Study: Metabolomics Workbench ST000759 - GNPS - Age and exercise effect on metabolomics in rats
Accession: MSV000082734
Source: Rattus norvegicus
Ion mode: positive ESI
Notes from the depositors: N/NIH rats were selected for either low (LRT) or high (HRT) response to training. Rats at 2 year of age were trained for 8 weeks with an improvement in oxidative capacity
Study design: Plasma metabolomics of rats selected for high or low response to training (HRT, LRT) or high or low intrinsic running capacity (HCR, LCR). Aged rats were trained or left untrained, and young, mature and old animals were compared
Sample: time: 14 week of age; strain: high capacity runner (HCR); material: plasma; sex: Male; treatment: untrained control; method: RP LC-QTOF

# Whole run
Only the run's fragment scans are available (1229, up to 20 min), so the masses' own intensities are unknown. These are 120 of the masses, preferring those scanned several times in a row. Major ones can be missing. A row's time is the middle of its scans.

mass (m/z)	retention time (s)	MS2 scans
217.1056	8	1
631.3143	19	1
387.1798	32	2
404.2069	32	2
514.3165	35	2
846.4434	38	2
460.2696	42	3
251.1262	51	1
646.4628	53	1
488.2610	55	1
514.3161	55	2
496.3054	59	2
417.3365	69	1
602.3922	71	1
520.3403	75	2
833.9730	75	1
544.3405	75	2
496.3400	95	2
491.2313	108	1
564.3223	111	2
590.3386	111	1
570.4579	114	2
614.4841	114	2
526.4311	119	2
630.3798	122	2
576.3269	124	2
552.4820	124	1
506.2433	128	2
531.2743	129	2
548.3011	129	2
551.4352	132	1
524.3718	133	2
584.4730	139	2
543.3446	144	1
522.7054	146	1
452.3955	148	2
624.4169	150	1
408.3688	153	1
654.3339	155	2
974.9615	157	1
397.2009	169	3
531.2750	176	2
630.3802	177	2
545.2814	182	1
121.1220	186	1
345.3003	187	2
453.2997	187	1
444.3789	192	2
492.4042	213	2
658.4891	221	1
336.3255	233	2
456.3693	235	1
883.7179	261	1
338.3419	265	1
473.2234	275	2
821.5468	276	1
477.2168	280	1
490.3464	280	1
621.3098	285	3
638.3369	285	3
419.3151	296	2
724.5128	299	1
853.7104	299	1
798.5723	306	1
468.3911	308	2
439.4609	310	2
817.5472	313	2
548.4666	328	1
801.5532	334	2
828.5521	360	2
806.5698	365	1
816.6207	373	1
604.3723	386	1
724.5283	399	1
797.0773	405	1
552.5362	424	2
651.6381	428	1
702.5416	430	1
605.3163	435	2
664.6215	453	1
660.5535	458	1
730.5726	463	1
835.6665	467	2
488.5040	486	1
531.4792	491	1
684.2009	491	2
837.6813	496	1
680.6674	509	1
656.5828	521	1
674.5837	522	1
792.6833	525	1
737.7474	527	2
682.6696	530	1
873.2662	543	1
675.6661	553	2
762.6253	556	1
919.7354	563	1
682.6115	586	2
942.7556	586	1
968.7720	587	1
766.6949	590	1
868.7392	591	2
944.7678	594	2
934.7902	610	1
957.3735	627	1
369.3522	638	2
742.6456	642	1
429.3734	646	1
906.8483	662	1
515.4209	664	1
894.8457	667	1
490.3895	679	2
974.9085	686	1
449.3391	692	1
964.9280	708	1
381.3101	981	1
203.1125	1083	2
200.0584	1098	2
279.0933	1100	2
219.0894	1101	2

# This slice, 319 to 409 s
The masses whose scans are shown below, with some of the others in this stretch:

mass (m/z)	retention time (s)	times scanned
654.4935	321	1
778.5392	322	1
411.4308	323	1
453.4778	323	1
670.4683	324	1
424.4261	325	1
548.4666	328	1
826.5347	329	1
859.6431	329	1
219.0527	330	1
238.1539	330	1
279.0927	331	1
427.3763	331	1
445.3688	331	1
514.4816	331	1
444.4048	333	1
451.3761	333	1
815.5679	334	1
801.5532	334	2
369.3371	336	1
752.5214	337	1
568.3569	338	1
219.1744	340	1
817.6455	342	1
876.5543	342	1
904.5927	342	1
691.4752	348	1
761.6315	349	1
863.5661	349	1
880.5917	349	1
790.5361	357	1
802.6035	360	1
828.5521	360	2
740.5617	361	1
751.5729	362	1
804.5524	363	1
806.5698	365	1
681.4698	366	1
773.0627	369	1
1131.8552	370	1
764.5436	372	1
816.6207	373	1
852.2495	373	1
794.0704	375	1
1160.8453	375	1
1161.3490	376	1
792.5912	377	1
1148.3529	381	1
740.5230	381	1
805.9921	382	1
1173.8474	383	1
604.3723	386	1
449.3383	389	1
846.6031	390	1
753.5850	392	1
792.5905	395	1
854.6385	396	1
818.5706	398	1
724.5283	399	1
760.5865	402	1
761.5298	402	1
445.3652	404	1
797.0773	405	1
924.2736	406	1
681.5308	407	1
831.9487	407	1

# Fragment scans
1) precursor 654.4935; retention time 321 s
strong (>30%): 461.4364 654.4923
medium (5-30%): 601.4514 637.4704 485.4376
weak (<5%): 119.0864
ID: C37H68NO8+; most likely C37H64O8 as [M+NH4]+. No structure assigned. (p = 0.77).
Peaks:
- 654.4923 precursor
- 637.4704 C37H65O8+ (loss of NH3)
- 485.4376 C33H57O2+ (loss of C4H11NO6)
- 461.4364 C31H57O2+ (loss of C6H11NO6)
- 119.0864 C9H11+

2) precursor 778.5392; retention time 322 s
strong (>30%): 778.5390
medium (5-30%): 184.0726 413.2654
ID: C44H77NO8P+; most likely C44H76NO8P as [M+H]+. No structure assigned. (p = 0.87). Class: Glycerophospholipids.
Peaks:
- 778.5390 precursor
- 413.2654 C19H42O7P+
- 184.0726 C5H15NO4P+

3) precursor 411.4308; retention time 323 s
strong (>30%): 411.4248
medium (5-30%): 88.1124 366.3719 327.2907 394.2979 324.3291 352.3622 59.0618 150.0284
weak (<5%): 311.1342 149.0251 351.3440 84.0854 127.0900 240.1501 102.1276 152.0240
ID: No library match. No confident formula. Precursor loses C2H7N to 366.3719. Small ions: 102.1276 C6H16N+, 88.1124 C5H14N+.

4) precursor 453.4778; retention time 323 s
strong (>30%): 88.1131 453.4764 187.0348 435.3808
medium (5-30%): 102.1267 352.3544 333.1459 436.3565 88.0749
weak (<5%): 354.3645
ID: Best ion formula, uncertain: C29H61N2O+. A better scan would help confirm this.

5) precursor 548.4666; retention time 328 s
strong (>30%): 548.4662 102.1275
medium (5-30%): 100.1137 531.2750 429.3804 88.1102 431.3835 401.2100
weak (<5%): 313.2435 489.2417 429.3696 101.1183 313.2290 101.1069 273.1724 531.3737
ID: Best ion formula, uncertain: C32H63NNaO4+. Another ion of the same compound would help confirm this. (p = 0.51).
Peaks:
- 548.4662 precursor
- 429.3696 C27H50NaO2+ (loss of C5H13NO2)
- 102.1275 C6H16N+

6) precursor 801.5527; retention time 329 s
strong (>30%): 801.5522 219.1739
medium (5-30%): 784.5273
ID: Tentatively Irganox 3114, CC(C)(C)c1cc(Cn2c(=O)n(Cc3cc(C(C)(C)C)c(O)c(C(C)(C)C)c3)c(=O)n(Cc3cc(C(C)(C)C)c(O)c(C(C)(C)C)c3)c2=O)cc(C(C)(C)C)c1O (C48H69N3O6, [M+NH4]+). (p = 0.65). Class: Benzene and substituted derivatives.
Possible structures for C48H69N3O6 [M+NH4]+ (probability):
- Irganox 3114, CC(C)(C)c1cc(Cn2c(=O)n(Cc3cc(C(C)(C)C)c(O)c(C(C)(C)C)c3)c(=O)n(Cc3cc(C(C)(C)C)c(O)c(C(C)(C)C)c3)c2=O)cc(C(C)(C)C)c1O: 0.65
- none of these: 0.35
Peaks:
- 801.5522 precursor
- 784.5273 C48H70N3O6+ (loss of NH3)
- 219.1739 C15H23O+

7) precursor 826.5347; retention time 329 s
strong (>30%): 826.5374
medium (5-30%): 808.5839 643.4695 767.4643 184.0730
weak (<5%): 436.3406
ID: Ion formula C46H78NNaO8P+; adduct and structure open.

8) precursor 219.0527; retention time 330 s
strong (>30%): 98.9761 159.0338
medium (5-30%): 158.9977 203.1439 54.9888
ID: Reads as metal adduct ion. (p = 0.60)

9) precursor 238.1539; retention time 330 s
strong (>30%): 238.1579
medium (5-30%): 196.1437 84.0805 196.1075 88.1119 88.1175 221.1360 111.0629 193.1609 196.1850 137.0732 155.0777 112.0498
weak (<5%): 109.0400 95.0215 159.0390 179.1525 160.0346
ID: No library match. No confident formula. Precursor loses C2H2O to 196.1437, C3H6 to 196.1075. Small ions: 109.0400 C5H5N2O+, 88.1119 C5H14N+, 84.0805 C5H10N+. Commonly read as 84.0805 (lysine or pipecolate immonium), though other structures fit.

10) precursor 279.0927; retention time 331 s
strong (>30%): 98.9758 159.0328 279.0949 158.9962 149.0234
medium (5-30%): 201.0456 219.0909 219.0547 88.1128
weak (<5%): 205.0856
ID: Reads as metal adduct ion. (p = 0.62)

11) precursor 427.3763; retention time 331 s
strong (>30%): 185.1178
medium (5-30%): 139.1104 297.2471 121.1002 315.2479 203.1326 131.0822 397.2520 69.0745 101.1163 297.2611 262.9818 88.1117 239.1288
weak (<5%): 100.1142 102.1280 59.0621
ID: C26H51O4+; most likely C26H50O4 as [M+H]+. No structure assigned. (p = 0.88). Class: Fatty Acyls. A better scan would help confirm this.
Possible structures for C26H50O4 [M+H]+ (probability):
- Dioctyl sebacate, CCCCCCCCOC(=O)CCCCCCCCC(=O)OCCCCCCCC: 0.28
- bis (2ethylhexyl) sebacate, CCCCC(CC)COC(=O)CCCCCCCCC(=O)OCC(CC)CCCC: 0.11
- bis(6-methylheptyl) decanedioate, CC(C)CCCCCOC(=O)CCCCCCCCC(=O)OCCCCCC(C)C: 0.03
- none of these: 0.58
Peaks:
- 185.1178 C10H17O3+

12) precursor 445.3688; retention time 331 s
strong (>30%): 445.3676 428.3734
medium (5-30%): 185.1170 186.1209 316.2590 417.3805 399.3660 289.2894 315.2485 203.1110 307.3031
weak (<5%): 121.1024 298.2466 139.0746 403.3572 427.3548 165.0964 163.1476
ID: Best ion formula, uncertain: C29H49O3+. A better scan would help confirm this.

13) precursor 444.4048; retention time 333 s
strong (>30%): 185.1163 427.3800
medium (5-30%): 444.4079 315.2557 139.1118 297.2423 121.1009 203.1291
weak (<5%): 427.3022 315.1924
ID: Ion formula C26H54NO4+; adduct and structure open. Another ion of the same compound would help confirm this.

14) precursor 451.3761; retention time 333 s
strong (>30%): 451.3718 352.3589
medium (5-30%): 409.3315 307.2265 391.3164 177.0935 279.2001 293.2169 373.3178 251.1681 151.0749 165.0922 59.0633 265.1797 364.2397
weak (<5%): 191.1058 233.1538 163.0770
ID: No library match. No confident formula. Precursor loses C3H6 to 409.3315.

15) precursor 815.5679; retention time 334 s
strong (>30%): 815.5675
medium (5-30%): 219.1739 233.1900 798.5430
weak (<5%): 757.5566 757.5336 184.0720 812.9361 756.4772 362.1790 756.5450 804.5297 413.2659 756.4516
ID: Best ion formula, uncertain: C49H75N4O6+. (p = 0.59).
Peaks:
- 815.5675 precursor
- 798.5430 C49H72N3O6+ (loss of NH3)
- 757.5566 C48H73N2O5+ (loss of CH2N2O)
- 413.2659 C21H37N2O6+
- 233.1900 C16H25O+
- 219.1739 C15H23O+
- 184.0720 C7H10N3O3+

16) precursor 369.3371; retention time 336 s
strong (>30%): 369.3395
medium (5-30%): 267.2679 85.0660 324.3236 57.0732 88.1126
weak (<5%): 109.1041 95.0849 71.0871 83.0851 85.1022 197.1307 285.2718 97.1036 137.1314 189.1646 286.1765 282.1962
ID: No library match. No confident formula. Small ions: 95.0849 C7H11+, 88.1126 C5H14N+, 85.1022 C6H13+, 83.0851 C6H11+.

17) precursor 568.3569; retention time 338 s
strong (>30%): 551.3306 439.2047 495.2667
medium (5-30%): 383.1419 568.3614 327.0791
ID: C34H51NO4P+; most likely C34H47O4P as [M+NH4]+. No structure assigned. (p = 0.90).
Possible structures for C34H47O4P [M+NH4]+ (probability):
- bis(2,4-ditert-butylphenyl) phenyl phosphate, CC(C)(C)c1ccc(OP(=O)(Oc2ccccc2)Oc2ccc(C(C)(C)C)cc2C(C)(C)C)c(C(C)(C)C)c1: 0.22
- CC(C)(C)c1ccc(OP(=O)(Oc2ccc(C(C)(C)C)cc2)Oc2ccc(C(C)(C)C)cc2C(C)(C)C)cc1 (in silico): 0.12
- none of these: 0.66
Peaks:
- 568.3614 precursor
- 551.3306 C34H48O4P+ (loss of NH3)
- 495.2667 C30H40O4P+ (loss of C4H11N)
- 439.2047 C26H32O4P+ (loss of C8H19N)
- 383.1419 C22H24O4P+ (loss of C12H27N)
- 327.0791 C18H16O4P+

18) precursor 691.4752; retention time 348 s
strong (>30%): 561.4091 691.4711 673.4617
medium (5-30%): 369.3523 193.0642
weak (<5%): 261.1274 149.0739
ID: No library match. Tentative formulas, best first: C35H67N2O11+, score 0.29.

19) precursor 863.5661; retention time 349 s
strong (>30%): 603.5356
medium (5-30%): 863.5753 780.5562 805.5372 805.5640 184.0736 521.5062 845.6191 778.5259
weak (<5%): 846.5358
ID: Tentatively the lipid PI 36:2 (C45H83O13P, [M+H]+). Another ion of the same compound would help confirm this. (p = 0.57).
Peaks:
- 863.5753 precursor
- 603.5356 C39H71O4+
- 521.5062 C38H65+

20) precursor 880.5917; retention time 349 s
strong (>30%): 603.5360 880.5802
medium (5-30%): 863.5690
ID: Appears at about the same time as scan 19, and together they fit one molecule, C45H83O13P, as [M+H]+ there and [M+NH4]+ here. Level 3: PI 36:2 | C45H83O13P | [M+NH4]+.
Peaks:
- 863.5690 C45H84O13P+ (loss of NH3)
- 603.5360 C39H71O4+

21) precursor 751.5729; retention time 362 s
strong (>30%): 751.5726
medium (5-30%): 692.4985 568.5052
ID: [M+Na]+ of SM 36:2;O2, C41H81N2O6P. (p = 0.96).
Peaks:
- 751.5726 precursor
- 692.4985 C38H72NNaO6P+ (loss of C3H9N)
- 568.5052 C36H67NNaO2+ (loss of C5H14NO4P)

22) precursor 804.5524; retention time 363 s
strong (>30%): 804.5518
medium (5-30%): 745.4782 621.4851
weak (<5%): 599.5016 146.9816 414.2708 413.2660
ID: C44H80NNaO8P+; most likely C44H80NO8P as [M+Na]+. No structure assigned. (p = 0.74). Class: Glycerophospholipids.
Peaks:
- 804.5518 precursor
- 745.4782 C41H71NaO8P+ (loss of C3H9N)
- 146.9816 C2H5NaO4P+

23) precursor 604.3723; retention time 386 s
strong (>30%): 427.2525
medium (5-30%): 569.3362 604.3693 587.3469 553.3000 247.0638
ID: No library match. No confident formula. Precursor loses NH3 to 587.3469, H2O + NH3 to 569.3362.

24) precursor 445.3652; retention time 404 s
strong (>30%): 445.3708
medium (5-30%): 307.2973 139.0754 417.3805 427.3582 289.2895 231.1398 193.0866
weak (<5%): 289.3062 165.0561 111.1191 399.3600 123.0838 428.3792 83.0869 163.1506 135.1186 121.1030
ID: Best ion formula, uncertain: C29H49O3+. A better scan would help confirm this.

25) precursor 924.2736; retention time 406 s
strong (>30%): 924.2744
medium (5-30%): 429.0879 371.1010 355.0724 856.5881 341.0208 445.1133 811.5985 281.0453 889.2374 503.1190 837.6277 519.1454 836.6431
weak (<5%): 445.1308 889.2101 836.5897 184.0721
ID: Reads as siloxane background ion. (p = 0.95)

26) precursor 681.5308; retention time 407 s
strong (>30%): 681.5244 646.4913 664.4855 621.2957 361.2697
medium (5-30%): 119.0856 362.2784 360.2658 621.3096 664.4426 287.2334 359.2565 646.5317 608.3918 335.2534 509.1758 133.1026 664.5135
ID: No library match. No confident formula. Small ions: 119.0856 C9H11+.

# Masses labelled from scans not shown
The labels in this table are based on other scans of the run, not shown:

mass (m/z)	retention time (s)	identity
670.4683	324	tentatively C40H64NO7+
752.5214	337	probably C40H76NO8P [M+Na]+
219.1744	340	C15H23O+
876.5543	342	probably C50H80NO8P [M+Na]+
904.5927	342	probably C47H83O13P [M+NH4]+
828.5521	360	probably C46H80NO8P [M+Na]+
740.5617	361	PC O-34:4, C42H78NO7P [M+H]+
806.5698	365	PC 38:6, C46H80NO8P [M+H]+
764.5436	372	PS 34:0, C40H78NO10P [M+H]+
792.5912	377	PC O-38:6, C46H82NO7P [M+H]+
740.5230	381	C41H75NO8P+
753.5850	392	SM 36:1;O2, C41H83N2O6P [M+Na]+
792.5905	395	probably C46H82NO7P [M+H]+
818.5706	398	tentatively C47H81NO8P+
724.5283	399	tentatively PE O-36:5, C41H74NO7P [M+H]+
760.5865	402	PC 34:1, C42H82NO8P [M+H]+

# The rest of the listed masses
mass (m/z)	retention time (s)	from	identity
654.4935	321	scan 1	probably C37H64O8 [M+NH4]+
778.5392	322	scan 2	probably C44H76NO8P [M+H]+
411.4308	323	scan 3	unassigned
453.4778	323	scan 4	tentatively C29H61N2O+
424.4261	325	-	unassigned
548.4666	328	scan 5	tentatively C32H63NNaO4+
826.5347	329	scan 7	probably C46H78NNaO8P+
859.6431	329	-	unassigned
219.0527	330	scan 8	probably a metal adduct ion
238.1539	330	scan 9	unassigned
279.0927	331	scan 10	probably a metal adduct ion
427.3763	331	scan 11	probably C26H50O4 [M+H]+
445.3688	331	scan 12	tentatively C29H49O3+
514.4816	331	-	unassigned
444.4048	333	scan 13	probably C26H54NO4+
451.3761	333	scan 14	unassigned
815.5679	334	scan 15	tentatively C49H75N4O6+
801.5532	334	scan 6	tentatively Irganox 3114, C48H69N3O6 [M+NH4]+, usually a lab contaminant
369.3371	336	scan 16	unassigned
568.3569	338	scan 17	probably C34H47O4P [M+NH4]+
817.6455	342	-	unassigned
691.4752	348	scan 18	unassigned
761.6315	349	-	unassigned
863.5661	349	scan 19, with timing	probably [M+H]+ of the molecule that gives 880.5917 (PI 36:2)
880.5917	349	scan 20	PI 36:2, C45H83O13P [M+NH4]+
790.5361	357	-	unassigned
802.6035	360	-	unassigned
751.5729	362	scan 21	SM 36:2;O2, C41H81N2O6P [M+Na]+
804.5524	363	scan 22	probably C44H80NO8P [M+Na]+
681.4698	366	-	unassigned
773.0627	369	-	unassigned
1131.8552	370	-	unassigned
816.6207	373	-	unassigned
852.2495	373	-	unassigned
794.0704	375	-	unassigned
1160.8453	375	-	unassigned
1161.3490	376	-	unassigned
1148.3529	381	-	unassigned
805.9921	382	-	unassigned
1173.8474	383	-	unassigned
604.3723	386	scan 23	unassigned
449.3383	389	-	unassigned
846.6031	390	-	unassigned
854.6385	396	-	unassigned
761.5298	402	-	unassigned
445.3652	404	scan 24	tentatively C29H49O3+
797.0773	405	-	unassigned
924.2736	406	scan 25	probably a siloxane background ion
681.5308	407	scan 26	unassigned
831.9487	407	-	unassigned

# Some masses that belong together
- At 349 s, 2 masses probably come from one molecule, PI 36:2 (C45H83O13P): 880.5917 [M+NH4]+ and 863.5661 [M+H]+.